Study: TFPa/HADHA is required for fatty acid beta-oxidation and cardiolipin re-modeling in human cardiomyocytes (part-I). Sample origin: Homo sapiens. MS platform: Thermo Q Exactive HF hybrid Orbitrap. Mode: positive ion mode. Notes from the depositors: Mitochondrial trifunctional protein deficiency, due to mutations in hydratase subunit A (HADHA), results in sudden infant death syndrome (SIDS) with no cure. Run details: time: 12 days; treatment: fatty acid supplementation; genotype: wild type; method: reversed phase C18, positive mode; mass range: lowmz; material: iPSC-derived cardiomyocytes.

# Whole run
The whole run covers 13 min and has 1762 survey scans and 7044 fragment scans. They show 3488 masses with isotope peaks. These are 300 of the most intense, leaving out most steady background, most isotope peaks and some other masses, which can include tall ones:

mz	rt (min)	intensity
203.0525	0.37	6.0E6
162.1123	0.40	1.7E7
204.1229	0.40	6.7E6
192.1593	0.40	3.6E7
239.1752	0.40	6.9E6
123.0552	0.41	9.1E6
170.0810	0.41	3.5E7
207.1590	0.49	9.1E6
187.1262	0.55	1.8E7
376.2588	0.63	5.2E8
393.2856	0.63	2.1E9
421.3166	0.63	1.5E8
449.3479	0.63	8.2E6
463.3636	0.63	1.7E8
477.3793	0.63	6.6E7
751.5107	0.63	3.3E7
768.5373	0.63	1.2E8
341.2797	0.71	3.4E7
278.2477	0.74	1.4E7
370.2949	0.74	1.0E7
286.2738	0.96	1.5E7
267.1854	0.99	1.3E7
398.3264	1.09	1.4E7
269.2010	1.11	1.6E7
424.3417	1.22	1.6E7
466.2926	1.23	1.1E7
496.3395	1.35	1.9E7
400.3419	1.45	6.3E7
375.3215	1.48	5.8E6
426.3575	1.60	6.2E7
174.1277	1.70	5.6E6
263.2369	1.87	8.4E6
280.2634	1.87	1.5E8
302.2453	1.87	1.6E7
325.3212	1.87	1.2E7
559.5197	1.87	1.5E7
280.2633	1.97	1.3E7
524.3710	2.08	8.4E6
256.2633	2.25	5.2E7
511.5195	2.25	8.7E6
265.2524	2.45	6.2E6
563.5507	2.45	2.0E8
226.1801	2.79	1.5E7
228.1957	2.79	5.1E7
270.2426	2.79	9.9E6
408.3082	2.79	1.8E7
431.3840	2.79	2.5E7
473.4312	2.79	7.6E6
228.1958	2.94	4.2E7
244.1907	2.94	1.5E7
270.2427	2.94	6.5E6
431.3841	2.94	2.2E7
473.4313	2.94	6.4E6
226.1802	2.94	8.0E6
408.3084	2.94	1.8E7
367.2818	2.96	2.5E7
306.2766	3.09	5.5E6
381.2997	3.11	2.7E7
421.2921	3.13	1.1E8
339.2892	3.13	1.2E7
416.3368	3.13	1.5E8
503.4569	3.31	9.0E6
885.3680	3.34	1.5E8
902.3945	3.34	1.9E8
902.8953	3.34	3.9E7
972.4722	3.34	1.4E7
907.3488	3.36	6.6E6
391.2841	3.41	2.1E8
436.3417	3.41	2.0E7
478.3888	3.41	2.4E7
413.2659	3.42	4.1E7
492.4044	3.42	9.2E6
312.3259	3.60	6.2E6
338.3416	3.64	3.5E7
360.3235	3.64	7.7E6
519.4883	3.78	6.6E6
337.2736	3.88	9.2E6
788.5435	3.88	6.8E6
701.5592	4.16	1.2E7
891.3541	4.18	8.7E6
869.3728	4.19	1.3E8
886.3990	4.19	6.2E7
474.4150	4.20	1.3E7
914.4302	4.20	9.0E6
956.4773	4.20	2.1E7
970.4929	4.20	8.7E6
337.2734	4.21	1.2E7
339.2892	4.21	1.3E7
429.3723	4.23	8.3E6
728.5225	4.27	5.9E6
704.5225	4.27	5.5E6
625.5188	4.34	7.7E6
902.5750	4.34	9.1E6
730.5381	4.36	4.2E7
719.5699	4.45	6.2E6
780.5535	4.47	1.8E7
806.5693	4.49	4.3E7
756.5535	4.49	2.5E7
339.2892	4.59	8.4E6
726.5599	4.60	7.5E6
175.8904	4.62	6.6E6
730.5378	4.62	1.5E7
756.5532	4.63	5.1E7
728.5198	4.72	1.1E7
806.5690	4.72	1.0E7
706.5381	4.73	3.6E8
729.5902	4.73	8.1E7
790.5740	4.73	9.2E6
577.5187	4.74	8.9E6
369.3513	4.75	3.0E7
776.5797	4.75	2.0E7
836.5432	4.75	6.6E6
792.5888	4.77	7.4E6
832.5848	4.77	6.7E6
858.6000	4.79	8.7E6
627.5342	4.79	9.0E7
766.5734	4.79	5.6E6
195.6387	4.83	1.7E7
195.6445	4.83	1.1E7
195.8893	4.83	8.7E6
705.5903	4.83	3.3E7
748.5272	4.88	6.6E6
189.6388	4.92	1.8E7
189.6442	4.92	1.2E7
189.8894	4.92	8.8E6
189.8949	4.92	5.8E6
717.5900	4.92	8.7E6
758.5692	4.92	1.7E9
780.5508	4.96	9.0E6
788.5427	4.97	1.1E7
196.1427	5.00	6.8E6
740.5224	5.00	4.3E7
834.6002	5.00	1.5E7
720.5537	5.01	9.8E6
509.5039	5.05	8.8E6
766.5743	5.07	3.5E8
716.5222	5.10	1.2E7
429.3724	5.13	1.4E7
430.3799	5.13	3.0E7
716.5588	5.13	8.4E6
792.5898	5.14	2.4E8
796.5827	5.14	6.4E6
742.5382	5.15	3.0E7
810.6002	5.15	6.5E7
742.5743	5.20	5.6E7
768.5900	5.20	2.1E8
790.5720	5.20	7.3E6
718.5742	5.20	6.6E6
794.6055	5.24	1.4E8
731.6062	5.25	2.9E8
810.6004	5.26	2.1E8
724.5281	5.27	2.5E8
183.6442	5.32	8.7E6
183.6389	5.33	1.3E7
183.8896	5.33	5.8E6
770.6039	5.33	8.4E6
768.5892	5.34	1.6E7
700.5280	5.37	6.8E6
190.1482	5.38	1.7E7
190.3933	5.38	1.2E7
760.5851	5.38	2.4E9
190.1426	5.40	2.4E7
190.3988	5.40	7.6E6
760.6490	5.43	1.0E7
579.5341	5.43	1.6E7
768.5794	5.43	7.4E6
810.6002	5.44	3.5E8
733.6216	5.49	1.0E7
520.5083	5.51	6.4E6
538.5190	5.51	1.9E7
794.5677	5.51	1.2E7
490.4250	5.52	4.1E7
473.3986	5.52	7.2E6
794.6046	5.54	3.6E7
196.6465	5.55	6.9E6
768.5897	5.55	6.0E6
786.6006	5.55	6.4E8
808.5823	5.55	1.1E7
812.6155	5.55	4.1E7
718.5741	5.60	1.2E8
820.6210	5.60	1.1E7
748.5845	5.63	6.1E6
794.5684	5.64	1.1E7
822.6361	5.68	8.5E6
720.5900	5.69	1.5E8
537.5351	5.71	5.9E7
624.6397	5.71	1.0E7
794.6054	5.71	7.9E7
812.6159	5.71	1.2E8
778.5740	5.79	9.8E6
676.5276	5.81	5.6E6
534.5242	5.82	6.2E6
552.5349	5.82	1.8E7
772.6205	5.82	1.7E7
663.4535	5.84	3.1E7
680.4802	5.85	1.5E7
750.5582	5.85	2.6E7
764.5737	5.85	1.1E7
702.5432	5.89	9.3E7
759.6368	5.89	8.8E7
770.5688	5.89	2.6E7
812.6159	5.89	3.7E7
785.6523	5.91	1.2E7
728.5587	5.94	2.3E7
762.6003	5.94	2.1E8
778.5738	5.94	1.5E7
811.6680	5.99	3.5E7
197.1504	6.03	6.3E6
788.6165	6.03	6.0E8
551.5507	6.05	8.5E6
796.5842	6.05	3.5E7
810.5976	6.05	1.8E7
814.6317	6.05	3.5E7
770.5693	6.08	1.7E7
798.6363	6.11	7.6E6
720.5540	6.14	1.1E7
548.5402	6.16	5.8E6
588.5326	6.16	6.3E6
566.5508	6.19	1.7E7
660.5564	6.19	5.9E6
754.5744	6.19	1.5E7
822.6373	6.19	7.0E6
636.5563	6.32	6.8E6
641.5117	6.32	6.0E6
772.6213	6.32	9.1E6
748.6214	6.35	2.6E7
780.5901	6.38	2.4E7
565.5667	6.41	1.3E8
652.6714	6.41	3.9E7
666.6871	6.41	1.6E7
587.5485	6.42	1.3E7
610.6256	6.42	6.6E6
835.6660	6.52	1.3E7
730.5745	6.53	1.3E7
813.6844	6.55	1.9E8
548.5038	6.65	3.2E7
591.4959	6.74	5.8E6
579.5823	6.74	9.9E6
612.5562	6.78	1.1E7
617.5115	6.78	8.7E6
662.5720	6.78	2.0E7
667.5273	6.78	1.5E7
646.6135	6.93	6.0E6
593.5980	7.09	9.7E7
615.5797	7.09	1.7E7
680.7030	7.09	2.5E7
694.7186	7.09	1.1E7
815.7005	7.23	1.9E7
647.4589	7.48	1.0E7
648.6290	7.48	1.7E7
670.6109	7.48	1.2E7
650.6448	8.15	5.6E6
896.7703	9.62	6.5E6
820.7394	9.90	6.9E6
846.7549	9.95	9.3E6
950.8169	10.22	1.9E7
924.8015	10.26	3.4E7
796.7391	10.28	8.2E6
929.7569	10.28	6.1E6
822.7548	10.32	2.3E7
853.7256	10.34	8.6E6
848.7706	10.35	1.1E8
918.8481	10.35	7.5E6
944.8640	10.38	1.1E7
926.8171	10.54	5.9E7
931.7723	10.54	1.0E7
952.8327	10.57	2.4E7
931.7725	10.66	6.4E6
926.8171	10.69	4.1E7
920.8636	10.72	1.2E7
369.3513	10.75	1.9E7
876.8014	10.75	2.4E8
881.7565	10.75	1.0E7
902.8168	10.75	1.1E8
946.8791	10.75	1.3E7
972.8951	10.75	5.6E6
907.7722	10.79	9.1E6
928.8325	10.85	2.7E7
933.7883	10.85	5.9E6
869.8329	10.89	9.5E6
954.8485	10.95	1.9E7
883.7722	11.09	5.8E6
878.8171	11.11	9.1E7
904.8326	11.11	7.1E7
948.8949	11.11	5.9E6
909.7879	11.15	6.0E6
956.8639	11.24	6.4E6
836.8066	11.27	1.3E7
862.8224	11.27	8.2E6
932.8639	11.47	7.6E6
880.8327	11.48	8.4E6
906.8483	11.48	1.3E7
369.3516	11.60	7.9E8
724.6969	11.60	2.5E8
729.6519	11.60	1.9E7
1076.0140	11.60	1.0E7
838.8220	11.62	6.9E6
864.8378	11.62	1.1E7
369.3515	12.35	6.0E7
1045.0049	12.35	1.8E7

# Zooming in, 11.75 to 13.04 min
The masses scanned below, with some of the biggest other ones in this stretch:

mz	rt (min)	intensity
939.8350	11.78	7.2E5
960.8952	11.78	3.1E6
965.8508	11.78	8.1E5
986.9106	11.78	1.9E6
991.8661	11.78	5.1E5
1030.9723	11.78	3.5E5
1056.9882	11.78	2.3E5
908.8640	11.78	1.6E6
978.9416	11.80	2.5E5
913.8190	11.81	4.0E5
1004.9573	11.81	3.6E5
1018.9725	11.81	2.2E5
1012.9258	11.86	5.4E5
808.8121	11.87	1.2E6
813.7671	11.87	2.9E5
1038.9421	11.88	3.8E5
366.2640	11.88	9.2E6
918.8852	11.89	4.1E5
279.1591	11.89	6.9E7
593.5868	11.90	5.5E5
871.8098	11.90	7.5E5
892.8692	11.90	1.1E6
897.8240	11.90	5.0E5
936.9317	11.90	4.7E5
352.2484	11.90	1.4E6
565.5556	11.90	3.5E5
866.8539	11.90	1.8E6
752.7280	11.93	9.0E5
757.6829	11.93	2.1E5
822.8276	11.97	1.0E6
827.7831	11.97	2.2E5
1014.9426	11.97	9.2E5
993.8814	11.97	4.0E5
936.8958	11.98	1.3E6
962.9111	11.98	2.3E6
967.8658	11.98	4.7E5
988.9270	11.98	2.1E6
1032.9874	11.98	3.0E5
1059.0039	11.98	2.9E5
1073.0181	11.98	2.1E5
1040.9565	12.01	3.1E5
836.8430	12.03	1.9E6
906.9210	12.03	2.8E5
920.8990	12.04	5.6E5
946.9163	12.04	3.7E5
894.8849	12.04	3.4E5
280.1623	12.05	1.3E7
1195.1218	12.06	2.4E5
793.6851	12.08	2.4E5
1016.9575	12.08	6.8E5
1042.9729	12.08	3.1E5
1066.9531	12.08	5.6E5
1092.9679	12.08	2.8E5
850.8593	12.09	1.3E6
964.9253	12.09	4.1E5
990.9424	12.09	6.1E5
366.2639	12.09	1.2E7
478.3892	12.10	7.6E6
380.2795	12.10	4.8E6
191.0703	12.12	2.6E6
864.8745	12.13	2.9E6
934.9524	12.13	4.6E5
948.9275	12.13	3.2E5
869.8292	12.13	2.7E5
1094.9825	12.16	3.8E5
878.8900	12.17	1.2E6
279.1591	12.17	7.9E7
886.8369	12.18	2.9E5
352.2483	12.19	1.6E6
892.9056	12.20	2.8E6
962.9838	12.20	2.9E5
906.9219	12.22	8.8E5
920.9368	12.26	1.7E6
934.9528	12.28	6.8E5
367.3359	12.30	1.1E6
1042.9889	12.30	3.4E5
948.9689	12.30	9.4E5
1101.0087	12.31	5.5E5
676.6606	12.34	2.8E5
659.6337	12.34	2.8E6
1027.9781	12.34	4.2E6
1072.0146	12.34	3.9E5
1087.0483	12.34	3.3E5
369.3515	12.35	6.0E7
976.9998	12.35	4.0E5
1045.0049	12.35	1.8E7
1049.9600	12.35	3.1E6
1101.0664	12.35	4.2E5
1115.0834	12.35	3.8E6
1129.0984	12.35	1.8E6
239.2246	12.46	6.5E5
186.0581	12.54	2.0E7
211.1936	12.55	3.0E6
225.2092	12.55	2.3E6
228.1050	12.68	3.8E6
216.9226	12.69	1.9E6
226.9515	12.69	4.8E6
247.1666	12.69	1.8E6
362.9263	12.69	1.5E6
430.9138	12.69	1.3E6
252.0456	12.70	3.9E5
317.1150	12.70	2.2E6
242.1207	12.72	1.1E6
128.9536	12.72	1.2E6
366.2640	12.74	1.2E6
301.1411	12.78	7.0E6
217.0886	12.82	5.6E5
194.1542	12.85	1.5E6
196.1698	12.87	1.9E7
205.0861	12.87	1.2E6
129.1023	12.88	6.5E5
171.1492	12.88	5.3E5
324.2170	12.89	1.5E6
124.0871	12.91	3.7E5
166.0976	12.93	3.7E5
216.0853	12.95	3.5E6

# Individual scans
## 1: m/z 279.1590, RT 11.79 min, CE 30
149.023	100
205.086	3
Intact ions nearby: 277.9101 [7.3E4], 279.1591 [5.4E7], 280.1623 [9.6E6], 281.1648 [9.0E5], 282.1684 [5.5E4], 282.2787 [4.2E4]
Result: [M+H]+ of C16H22O4; a weak lead is Dibutyl phthalate, CCCCOC(=O)c1ccccc1C(=O)OCCCC or something close to it.
Assigned peaks: m/z 149.023 C8H5O3+
Ranked candidates for C16H22O4 [M+H]+: Dibutyl phthalate, CCCCOC(=O)c1ccccc1C(=O)OCCCC (44%); Diisobutyl phthalate, CC(C)COC(=O)c1ccccc1C(=O)OCC(C)C (5%); Octyl hydrogen phthalate, CCCCCCCCOC(=O)c1ccccc1C(=O)O (4%); something else (47%)

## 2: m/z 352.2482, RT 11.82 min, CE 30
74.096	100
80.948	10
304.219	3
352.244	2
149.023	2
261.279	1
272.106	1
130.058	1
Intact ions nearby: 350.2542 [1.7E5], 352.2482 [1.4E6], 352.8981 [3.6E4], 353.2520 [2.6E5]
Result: Best ion formula, uncertain: C20H34NO4+.
Assigned peaks: m/z 74.096 C4H12N+; m/z 352.244 precursor

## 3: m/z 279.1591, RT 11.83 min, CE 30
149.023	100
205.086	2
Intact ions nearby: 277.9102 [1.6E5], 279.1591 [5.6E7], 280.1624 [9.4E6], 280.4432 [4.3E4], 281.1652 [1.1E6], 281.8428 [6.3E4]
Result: [M+H]+ of C16H22O4; a weak lead is Dibutyl phthalate, CCCCOC(=O)c1ccccc1C(=O)OCCCC or something close to it.
Assigned peaks: m/z 149.023 C8H5O3+
Ranked candidates for C16H22O4 [M+H]+: Dibutyl phthalate, CCCCOC(=O)c1ccccc1C(=O)OCCCC (44%); Diisobutyl phthalate, CC(C)COC(=O)c1ccccc1C(=O)OCC(C)C (6%); Octyl hydrogen phthalate, CCCCCCCCOC(=O)c1ccccc1C(=O)O (5%); something else (45%)

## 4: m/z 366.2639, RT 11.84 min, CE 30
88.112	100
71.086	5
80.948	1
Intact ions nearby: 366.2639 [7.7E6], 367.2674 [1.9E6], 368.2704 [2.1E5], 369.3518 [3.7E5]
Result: Best ion formula, uncertain: C21H36NO4+.
Assigned peaks: m/z 71.086 C5H11+; m/z 88.112 C5H14N+

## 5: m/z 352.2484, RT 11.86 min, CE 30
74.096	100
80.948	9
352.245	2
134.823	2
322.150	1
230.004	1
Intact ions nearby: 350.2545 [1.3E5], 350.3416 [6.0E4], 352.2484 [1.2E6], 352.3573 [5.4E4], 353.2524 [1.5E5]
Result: Best ion formula, uncertain: C20H34NO4+. This scan alone may not settle the call.
Assigned peaks: m/z 74.096 C4H12N+; m/z 352.245 precursor

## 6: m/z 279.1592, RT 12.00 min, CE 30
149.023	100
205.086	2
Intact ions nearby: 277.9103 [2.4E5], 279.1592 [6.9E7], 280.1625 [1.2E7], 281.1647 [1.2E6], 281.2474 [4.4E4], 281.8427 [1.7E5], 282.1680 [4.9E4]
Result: [M+H]+ of C16H22O4; a weak lead is Dibutyl phthalate, CCCCOC(=O)c1ccccc1C(=O)OCCCC or something close to it.
Assigned peaks: m/z 149.023 C8H5O3+
Ranked candidates for C16H22O4 [M+H]+: Dibutyl phthalate, CCCCOC(=O)c1ccccc1C(=O)OCCCC (44%); Diisobutyl phthalate, CC(C)COC(=O)c1ccccc1C(=O)OCC(C)C (6%); Octyl hydrogen phthalate, CCCCCCCCOC(=O)c1ccccc1C(=O)O (5%); something else (45%)

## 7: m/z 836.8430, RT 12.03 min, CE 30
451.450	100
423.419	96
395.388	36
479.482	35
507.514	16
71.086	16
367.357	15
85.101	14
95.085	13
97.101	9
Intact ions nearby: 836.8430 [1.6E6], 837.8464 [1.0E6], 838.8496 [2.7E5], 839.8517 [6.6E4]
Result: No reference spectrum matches. No confident formula. By mass alone: 97.101 C7H13+, 95.085 C7H11+, 85.101 C6H13+, 71.086 C5H11+.

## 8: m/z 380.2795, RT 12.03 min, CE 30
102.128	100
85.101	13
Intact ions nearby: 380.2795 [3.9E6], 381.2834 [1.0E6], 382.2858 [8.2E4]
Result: Best ion formula, uncertain: C22H38NO4+.
Assigned peaks: m/z 85.101 C6H13+; m/z 102.128 C6H16N+

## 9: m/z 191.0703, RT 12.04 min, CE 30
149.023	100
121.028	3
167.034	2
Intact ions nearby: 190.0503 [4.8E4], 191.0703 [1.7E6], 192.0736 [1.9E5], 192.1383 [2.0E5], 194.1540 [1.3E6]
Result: Ion formula C11H11O3+; adduct and structure open.
Assigned peaks: m/z 149.023 C8H5O3+ (loss of C3H6)
Ranked candidates for C11H12O4 [M+H-H2O]+: 2-propoxycarbonylbenzoic acid, CCCOC(=O)c1ccccc1C(=O)O (40%); something else (60%)

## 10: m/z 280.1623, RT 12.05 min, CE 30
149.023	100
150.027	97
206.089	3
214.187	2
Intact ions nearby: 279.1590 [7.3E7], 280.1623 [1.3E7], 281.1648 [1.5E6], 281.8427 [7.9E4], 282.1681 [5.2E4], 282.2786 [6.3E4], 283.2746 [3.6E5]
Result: Likely formula C16H22O4 ([M+H]+, ion C16H23O4+). Likely class: Benzene and substituted derivatives. The selected precursor is its M+1 isotope peak.

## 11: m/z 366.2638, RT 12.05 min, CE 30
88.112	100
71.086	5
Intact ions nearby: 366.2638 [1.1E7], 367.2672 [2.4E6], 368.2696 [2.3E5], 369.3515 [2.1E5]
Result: Best ion formula, uncertain: C21H36NO4+.
Assigned peaks: m/z 71.086 C5H11+; m/z 88.112 C5H14N+

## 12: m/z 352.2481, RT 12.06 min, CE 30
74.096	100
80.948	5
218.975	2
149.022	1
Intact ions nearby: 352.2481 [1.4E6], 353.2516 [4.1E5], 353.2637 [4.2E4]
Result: Best ion formula, uncertain: C20H34NO4+. This scan alone may not settle the call.
Assigned peaks: m/z 74.096 C4H12N+

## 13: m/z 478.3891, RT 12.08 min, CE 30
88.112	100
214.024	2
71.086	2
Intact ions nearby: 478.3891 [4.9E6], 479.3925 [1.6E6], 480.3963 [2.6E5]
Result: Ion formula C29H52NO4+; adduct and structure open.
Assigned peaks: m/z 88.112 C5H14N+

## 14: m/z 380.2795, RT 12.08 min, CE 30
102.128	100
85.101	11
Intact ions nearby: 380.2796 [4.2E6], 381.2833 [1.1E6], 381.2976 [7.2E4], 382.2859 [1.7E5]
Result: Best ion formula, uncertain: C22H38NO4+.
Assigned peaks: m/z 85.101 C6H13+; m/z 102.128 C6H16N+

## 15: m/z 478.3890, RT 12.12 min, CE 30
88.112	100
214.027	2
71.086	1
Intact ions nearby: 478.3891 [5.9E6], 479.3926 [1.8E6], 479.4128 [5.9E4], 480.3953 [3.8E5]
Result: Ion formula C29H52NO4+; adduct and structure open. Likely class: Steroids and steroid derivatives.
Assigned peaks: m/z 88.112 C5H14N+

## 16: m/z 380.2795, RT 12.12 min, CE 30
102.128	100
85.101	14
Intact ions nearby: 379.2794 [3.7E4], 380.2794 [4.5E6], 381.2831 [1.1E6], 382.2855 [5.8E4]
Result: Best ion formula, uncertain: C22H38NO4+.
Assigned peaks: m/z 85.101 C6H13+; m/z 102.128 C6H16N+

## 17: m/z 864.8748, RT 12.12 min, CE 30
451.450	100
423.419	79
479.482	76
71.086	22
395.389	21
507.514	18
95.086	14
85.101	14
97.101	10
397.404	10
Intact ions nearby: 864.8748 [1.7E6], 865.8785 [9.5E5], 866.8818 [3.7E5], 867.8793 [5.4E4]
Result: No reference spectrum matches. No confident formula. By mass alone: 97.101 C7H13+, 95.086 C7H11+, 85.101 C6H13+, 71.086 C5H11+.

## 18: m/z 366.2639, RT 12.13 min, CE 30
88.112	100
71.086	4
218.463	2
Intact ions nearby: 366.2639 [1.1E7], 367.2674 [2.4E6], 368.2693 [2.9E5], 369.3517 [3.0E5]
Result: Best ion formula, uncertain: C21H36NO4+.
Assigned peaks: m/z 88.112 C5H14N+

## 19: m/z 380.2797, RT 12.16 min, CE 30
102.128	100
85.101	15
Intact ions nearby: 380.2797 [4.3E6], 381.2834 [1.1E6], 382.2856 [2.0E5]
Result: Best ion formula, uncertain: C22H38NO4+.
Assigned peaks: m/z 85.101 C6H13+; m/z 102.128 C6H16N+

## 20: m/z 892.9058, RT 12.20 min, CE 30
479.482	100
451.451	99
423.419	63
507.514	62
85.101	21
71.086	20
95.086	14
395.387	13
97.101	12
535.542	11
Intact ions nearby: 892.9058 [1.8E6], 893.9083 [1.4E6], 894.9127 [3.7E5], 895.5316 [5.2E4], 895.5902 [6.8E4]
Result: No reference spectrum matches. No confident formula. By mass alone: 97.101 C7H13+, 95.086 C7H11+, 85.101 C6H13+, 71.086 C5H11+.

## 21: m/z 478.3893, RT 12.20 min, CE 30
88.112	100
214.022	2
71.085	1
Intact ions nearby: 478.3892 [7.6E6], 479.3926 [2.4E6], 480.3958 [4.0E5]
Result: Ion formula C29H52NO4+; adduct and structure open.
Assigned peaks: m/z 88.112 C5H14N+

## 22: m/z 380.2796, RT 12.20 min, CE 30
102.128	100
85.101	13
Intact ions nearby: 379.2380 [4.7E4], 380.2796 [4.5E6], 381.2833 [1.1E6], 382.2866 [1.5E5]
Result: Best ion formula, uncertain: C22H38NO4+.
Assigned peaks: m/z 85.101 C6H13+; m/z 102.128 C6H16N+

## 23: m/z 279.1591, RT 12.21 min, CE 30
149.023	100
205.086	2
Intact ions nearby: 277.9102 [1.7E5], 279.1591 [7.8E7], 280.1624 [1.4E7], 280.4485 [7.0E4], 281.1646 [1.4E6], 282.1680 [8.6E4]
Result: [M+H]+ of C16H22O4; a weak lead is Dibutyl phthalate, CCCCOC(=O)c1ccccc1C(=O)OCCCC or something close to it. Likely class: Benzene and substituted derivatives.
Assigned peaks: m/z 149.023 C8H5O3+
Ranked candidates for C16H22O4 [M+H]+: Dibutyl phthalate, CCCCOC(=O)c1ccccc1C(=O)OCCCC (44%); Diisobutyl phthalate, CC(C)COC(=O)c1ccccc1C(=O)OCC(C)C (6%); Octyl hydrogen phthalate, CCCCCCCCOC(=O)c1ccccc1C(=O)O (5%); something else (45%)

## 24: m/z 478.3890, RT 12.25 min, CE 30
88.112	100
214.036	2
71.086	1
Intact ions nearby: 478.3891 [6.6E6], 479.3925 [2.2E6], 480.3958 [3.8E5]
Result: Ion formula C29H52NO4+; adduct and structure open.
Assigned peaks: m/z 88.112 C5H14N+

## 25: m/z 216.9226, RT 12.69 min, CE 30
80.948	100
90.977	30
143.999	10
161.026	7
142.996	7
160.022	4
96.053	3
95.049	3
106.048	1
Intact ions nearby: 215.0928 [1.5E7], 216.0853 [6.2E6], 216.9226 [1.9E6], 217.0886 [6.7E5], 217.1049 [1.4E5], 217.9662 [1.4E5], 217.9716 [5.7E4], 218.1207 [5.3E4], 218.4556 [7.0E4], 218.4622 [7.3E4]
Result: Likely salt cluster ion: C2O2ClF3Na3+.

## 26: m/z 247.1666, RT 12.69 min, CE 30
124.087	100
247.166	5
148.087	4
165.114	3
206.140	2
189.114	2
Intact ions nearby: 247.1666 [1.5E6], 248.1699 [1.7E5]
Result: Best ion formula, uncertain: C12H19N6+.
Assigned peaks: m/z 124.087 C6H10N3+; m/z 247.166 precursor

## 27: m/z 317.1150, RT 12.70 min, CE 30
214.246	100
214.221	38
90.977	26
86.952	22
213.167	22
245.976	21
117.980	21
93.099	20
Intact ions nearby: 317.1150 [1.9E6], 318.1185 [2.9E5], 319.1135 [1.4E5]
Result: Ion formula C16H22KO4+; adduct and structure open. Another ion of the same compound would help confirm this. Much of the strong signal is not assigned to this ion.

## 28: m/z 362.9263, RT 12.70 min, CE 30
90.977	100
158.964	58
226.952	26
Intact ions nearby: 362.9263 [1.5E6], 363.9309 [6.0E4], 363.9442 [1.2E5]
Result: Reads as salt cluster ion.

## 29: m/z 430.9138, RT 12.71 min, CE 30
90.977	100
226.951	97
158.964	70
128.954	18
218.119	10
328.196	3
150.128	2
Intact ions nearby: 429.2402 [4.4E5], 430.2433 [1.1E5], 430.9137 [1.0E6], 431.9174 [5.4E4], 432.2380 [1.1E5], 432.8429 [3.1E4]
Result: Reads as salt cluster ion.

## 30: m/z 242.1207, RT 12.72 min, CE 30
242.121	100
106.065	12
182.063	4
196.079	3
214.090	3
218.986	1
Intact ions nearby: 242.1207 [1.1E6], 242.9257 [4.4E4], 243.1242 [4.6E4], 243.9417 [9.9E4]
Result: Best ion formula, uncertain: C12H20NO2S+. This spectrum alone may not be enough to confirm it.
Assigned peaks: m/z 106.065 C7H8N+; m/z 182.063 C9H12NOS+ (loss of C3H8O); m/z 196.079 C10H14NOS+ (loss of C2H6O); m/z 214.090 C10H16NO2S+ (loss of C2H4); m/z 242.121 precursor

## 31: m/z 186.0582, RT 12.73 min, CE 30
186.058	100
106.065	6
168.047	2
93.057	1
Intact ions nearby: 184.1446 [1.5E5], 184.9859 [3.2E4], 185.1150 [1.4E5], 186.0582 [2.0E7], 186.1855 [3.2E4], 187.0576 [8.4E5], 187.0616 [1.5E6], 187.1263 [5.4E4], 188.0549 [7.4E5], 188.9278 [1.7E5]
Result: Best ion formula, uncertain: C8H12NO2S+. This spectrum alone may not be enough to confirm it.
Assigned peaks: m/z 93.057 C6H7N+•; m/z 106.065 C7H8N+ (loss of CH4O2S); m/z 168.047 C8H10NOS+ (loss of H2O); m/z 186.058 precursor

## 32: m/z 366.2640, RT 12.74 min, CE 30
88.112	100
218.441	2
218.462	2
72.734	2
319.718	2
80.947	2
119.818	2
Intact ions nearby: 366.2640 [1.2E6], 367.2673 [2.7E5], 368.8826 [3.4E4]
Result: Ion formula C21H36NO4+; adduct and structure open.
Assigned peaks: m/z 88.112 C5H14N+

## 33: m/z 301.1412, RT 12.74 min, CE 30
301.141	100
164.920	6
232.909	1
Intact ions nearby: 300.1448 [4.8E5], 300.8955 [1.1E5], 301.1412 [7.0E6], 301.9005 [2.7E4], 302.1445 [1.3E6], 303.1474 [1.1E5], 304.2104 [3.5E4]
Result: Ion formula C16H22NaO4+; adduct and structure open. Another ion of the same compound would help confirm this.

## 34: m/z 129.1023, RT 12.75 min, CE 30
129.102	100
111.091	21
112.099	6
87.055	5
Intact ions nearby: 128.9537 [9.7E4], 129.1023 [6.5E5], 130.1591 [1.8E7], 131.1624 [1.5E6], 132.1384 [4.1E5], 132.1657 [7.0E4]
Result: Likely formula C6H12N2O ([M+H]+, ion C6H13N2O+).
Assigned peaks: m/z 87.055 C3H7N2O+ (loss of C3H6); m/z 111.091 C6H11N2+ (loss of H2O); m/z 129.102 precursor

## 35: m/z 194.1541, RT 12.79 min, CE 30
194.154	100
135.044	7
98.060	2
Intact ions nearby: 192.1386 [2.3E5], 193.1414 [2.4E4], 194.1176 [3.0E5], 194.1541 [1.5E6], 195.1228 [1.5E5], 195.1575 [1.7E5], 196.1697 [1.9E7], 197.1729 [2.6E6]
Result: Ion formula C12H20NO+; adduct and structure open. This scan alone may not settle the call.

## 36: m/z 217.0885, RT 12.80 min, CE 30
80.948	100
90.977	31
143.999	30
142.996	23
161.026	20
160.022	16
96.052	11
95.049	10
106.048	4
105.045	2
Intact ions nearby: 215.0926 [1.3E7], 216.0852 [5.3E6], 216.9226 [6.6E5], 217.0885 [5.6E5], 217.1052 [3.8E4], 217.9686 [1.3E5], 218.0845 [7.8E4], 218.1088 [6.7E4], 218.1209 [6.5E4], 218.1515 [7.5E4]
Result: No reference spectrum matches. No confident formula. By mass alone: 95.049 C6H7O+. The spectrum may be mixed.

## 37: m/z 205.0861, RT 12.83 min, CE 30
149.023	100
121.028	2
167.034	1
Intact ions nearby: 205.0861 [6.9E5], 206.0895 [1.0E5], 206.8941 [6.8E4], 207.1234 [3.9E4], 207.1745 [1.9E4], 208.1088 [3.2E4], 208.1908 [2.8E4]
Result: Ion formula C12H13O3+; adduct and structure open. Possibly formed in the source.
Assigned peaks: m/z 149.023 C8H5O3+ (loss of C4H8)

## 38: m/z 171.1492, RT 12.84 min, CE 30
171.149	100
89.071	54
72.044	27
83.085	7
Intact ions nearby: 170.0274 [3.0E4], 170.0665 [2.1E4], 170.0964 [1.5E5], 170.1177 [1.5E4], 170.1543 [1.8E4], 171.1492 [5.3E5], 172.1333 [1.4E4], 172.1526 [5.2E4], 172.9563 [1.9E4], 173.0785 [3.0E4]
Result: Likely formula C9H18N2O ([M+H]+, ion C9H19N2O+).
Assigned peaks: m/z 72.044 C3H6NO+ (loss of C6H13N); m/z 83.085 C6H11+ (loss of C3H8N2O); m/z 89.071 C3H9N2O+ (loss of C6H10); m/z 171.149 precursor
Ranked candidates for C9H18N2O [M+H]+: 3-Cyclohexyl-1,1-dimethylurea, CN(C)C(=O)NC1CCCCC1 (14%); something else (86%)

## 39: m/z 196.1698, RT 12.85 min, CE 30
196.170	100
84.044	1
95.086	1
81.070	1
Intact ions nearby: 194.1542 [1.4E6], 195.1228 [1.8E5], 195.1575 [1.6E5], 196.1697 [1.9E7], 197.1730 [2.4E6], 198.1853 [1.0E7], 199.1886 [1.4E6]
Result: Ion formula C12H22NO+; adduct and structure open.
Assigned peaks: m/z 81.070 C6H9+; m/z 84.044 C4H6NO+; m/z 95.086 C7H11+; m/z 196.170 precursor

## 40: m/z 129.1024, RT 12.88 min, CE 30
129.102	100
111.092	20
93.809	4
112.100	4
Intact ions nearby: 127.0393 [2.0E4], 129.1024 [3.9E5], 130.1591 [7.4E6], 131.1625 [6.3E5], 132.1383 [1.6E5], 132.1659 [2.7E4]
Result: Likely formula C6H12N2O ([M+H]+, ion C6H13N2O+).
Assigned peaks: m/z 111.092 C6H11N2+ (loss of H2O); m/z 129.102 precursor

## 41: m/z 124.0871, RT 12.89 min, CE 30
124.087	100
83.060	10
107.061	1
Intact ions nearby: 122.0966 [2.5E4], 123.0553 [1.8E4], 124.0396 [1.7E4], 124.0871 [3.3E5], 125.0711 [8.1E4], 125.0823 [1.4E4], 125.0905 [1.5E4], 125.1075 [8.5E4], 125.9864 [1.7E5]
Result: Ion formula C6H10N3+; adduct and structure open. This scan alone may not settle the call.
Assigned peaks: m/z 83.060 C4H7N2+ (loss of C2H3N); m/z 107.061 C6H7N2+ (loss of NH3); m/z 124.087 precursor

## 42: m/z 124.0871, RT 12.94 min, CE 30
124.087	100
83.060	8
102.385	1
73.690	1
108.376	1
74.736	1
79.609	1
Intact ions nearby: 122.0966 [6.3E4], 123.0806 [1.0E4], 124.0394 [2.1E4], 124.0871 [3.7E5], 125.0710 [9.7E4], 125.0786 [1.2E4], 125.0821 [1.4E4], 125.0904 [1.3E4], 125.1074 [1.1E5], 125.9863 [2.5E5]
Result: Ion formula C6H10N3+; adduct and structure open. This scan alone may not settle the call.
Assigned peaks: m/z 83.060 C4H7N2+ (loss of C2H3N); m/z 124.087 precursor

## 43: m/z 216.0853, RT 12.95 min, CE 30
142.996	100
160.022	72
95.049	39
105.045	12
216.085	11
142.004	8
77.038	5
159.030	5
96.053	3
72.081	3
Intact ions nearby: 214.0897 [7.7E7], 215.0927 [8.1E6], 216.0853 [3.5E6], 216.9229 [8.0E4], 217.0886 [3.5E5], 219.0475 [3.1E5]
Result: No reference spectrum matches. No confident formula. Neutral losses: C4H8 to 160.022. By mass alone: 105.045 C6H5N2+, 95.049 C6H7O+, 77.038 C6H5+.

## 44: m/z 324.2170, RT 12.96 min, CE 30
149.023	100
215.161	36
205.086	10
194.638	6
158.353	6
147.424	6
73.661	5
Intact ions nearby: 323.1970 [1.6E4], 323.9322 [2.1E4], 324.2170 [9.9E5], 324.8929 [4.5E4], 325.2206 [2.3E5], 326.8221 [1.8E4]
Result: Best ion formula, uncertain: C18H30NO4+.
Assigned peaks: m/z 149.023 C8H5O3+

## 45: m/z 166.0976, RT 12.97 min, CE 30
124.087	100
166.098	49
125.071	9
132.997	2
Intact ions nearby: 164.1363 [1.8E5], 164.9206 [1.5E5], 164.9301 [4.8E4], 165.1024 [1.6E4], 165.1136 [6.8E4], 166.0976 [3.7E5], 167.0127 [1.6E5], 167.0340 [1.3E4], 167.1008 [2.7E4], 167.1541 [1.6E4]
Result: Likely formula C8H11N3O ([M+H]+, ion C8H12N3O+).
Assigned peaks: m/z 124.087 C6H10N3+ (loss of C2H2O); m/z 125.071 C6H9N2O+ (loss of C2H3N); m/z 166.098 precursor

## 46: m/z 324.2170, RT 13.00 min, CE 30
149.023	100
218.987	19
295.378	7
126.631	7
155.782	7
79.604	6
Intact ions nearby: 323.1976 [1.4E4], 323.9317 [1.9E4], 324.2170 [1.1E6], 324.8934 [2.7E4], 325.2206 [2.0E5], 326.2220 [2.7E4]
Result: Ion formula C18H30NO4+; adduct and structure open. This scan alone may not settle the call.
Assigned peaks: m/z 149.023 C8H5O3+

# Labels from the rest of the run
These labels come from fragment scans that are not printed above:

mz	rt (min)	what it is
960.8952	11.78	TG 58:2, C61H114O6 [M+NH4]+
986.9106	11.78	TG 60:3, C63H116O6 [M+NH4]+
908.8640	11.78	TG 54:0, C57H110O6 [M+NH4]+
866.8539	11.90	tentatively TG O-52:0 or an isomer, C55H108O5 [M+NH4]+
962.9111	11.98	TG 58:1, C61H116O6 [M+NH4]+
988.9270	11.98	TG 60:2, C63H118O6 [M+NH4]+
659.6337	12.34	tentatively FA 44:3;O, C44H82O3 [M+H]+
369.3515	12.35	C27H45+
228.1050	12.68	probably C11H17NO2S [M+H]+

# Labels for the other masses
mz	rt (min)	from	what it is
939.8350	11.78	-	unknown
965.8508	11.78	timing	probably [M+Na]+ of the molecule that gives 960.8952 (TG 58:2)
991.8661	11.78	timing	probably [M+Na]+ of the molecule that gives 986.9106 (TG 60:3)
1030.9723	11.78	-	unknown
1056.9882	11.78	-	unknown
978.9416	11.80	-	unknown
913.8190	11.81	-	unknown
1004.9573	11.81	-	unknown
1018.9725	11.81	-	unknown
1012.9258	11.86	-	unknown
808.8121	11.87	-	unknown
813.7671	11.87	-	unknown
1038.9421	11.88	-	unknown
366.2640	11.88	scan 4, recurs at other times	tentatively C21H36NO4+ (perhaps background, or a peak's tail)
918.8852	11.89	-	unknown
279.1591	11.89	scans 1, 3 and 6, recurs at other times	tentatively Dibutyl phthalate or an isomer, C16H22O4 [M+H]+, usually a lab contaminant (perhaps background, or a peak's tail)
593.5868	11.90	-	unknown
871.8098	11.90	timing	probably [M+Na]+ of the molecule that gives 866.8539 (tentatively TG O-52:0 or an isomer)
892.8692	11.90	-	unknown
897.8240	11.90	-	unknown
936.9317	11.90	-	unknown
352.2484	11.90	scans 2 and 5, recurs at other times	tentatively C20H34NO4+ (perhaps background, or a peak's tail)
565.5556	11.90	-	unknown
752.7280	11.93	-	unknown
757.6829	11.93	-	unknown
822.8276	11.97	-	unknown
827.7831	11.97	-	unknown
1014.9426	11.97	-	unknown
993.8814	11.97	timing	probably [M+Na]+ of the molecule that gives 988.9270 (TG 60:2)
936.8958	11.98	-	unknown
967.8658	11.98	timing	probably [M+Na]+ of the molecule that gives 962.9111 (TG 58:1)
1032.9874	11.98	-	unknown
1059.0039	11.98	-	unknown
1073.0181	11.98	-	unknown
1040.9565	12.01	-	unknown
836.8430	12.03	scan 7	unknown
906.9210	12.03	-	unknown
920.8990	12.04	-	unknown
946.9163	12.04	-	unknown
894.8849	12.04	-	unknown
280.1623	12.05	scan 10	perhaps an isotope peak of C16H23O4+
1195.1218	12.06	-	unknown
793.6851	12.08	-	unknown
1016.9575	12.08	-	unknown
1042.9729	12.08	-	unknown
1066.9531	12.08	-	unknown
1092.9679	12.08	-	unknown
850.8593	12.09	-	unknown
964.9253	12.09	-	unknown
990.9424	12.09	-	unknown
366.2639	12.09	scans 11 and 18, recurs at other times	tentatively C21H36NO4+ (perhaps background, or a peak's tail)
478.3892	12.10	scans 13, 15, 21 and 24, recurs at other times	C29H52NO4+ (perhaps background, or a peak's tail)
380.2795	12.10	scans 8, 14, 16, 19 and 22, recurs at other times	tentatively C22H38NO4+ (perhaps background, or a peak's tail)
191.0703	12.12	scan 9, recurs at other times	C11H11O3+ (perhaps background, or a peak's tail)
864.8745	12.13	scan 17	unknown
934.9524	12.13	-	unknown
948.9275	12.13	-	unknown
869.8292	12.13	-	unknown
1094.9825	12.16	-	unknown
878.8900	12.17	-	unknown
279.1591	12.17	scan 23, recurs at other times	tentatively Dibutyl phthalate or an isomer, C16H22O4 [M+H]+, usually a lab contaminant (perhaps background, or a peak's tail)
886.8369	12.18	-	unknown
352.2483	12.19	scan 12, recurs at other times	tentatively C20H34NO4+ (perhaps background, or a peak's tail)
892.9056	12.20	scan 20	unknown
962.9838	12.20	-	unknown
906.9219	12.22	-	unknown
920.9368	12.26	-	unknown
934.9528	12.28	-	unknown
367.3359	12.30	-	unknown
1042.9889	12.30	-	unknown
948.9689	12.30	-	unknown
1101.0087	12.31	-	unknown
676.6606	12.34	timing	probably [M+NH4]+ of the molecule that gives 659.6337 (tentatively FA 44:3;O)
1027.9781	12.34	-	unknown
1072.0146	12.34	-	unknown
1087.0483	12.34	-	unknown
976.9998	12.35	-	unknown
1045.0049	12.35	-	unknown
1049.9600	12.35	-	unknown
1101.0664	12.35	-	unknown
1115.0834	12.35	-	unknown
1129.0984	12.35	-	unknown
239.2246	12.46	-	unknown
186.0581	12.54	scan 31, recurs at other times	tentatively C8H12NO2S+ (perhaps background, or a peak's tail)
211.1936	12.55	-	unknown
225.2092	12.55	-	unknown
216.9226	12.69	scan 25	probably a salt cluster ion
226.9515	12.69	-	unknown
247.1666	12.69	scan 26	tentatively C12H19N6+
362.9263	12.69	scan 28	probably a salt cluster ion
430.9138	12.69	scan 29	probably a salt cluster ion
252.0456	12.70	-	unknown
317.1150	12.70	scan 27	probably C16H22KO4+ (the spectrum may be mixed)
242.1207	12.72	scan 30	tentatively C12H20NO2S+
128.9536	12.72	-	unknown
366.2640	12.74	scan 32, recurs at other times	C21H36NO4+ (perhaps background, or a peak's tail)
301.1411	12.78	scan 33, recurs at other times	probably C16H22NaO4+ (perhaps background, or a peak's tail)
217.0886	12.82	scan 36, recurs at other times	unknown (perhaps background, or a peak's tail)
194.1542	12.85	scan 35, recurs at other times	probably C12H20NO+ (perhaps background, or a peak's tail)
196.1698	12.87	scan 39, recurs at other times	C12H22NO+ (perhaps background, or a peak's tail)
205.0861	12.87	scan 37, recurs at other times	C12H13O3+ (perhaps background, or a peak's tail)
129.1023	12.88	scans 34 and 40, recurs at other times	probably C6H12N2O [M+H]+ (perhaps background, or a peak's tail)
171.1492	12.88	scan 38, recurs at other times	probably C9H18N2O [M+H]+ (perhaps background, or a peak's tail)
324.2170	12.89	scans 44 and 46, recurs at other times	tentatively C18H30NO4+ (perhaps background, or a peak's tail)
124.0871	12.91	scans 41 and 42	probably C6H10N3+
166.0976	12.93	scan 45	probably C8H11N3O [M+H]+
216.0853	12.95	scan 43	unknown

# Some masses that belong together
- At 11.78 min, 2 masses probably come from one molecule, TG 58:2 (C61H114O6): 960.8952 [M+NH4]+ and 965.8508 [M+Na]+.
- At 11.78 min, 2 masses probably come from one molecule, TG 60:3 (C63H116O6): 986.9106 [M+NH4]+ and 991.8661 [M+Na]+.
- At 11.90 min, 2 masses probably come from one molecule, tentatively TG O-52:0 or an isomer (C55H108O5): 866.8539 [M+NH4]+ and 871.8098 [M+Na]+.
- At 11.98 min, 2 masses probably come from one molecule, TG 58:1 (C61H116O6): 962.9111 [M+NH4]+ and 967.8658 [M+Na]+.
- At 11.98 min, 2 masses probably come from one molecule, TG 60:2 (C63H118O6): 988.9270 [M+NH4]+ and 993.8814 [M+Na]+.
- At 12.34 min, 2 masses probably come from one molecule, tentatively FA 44:3;O (C44H82O3): 659.6337 [M+H]+ and 676.6606 [M+NH4]+.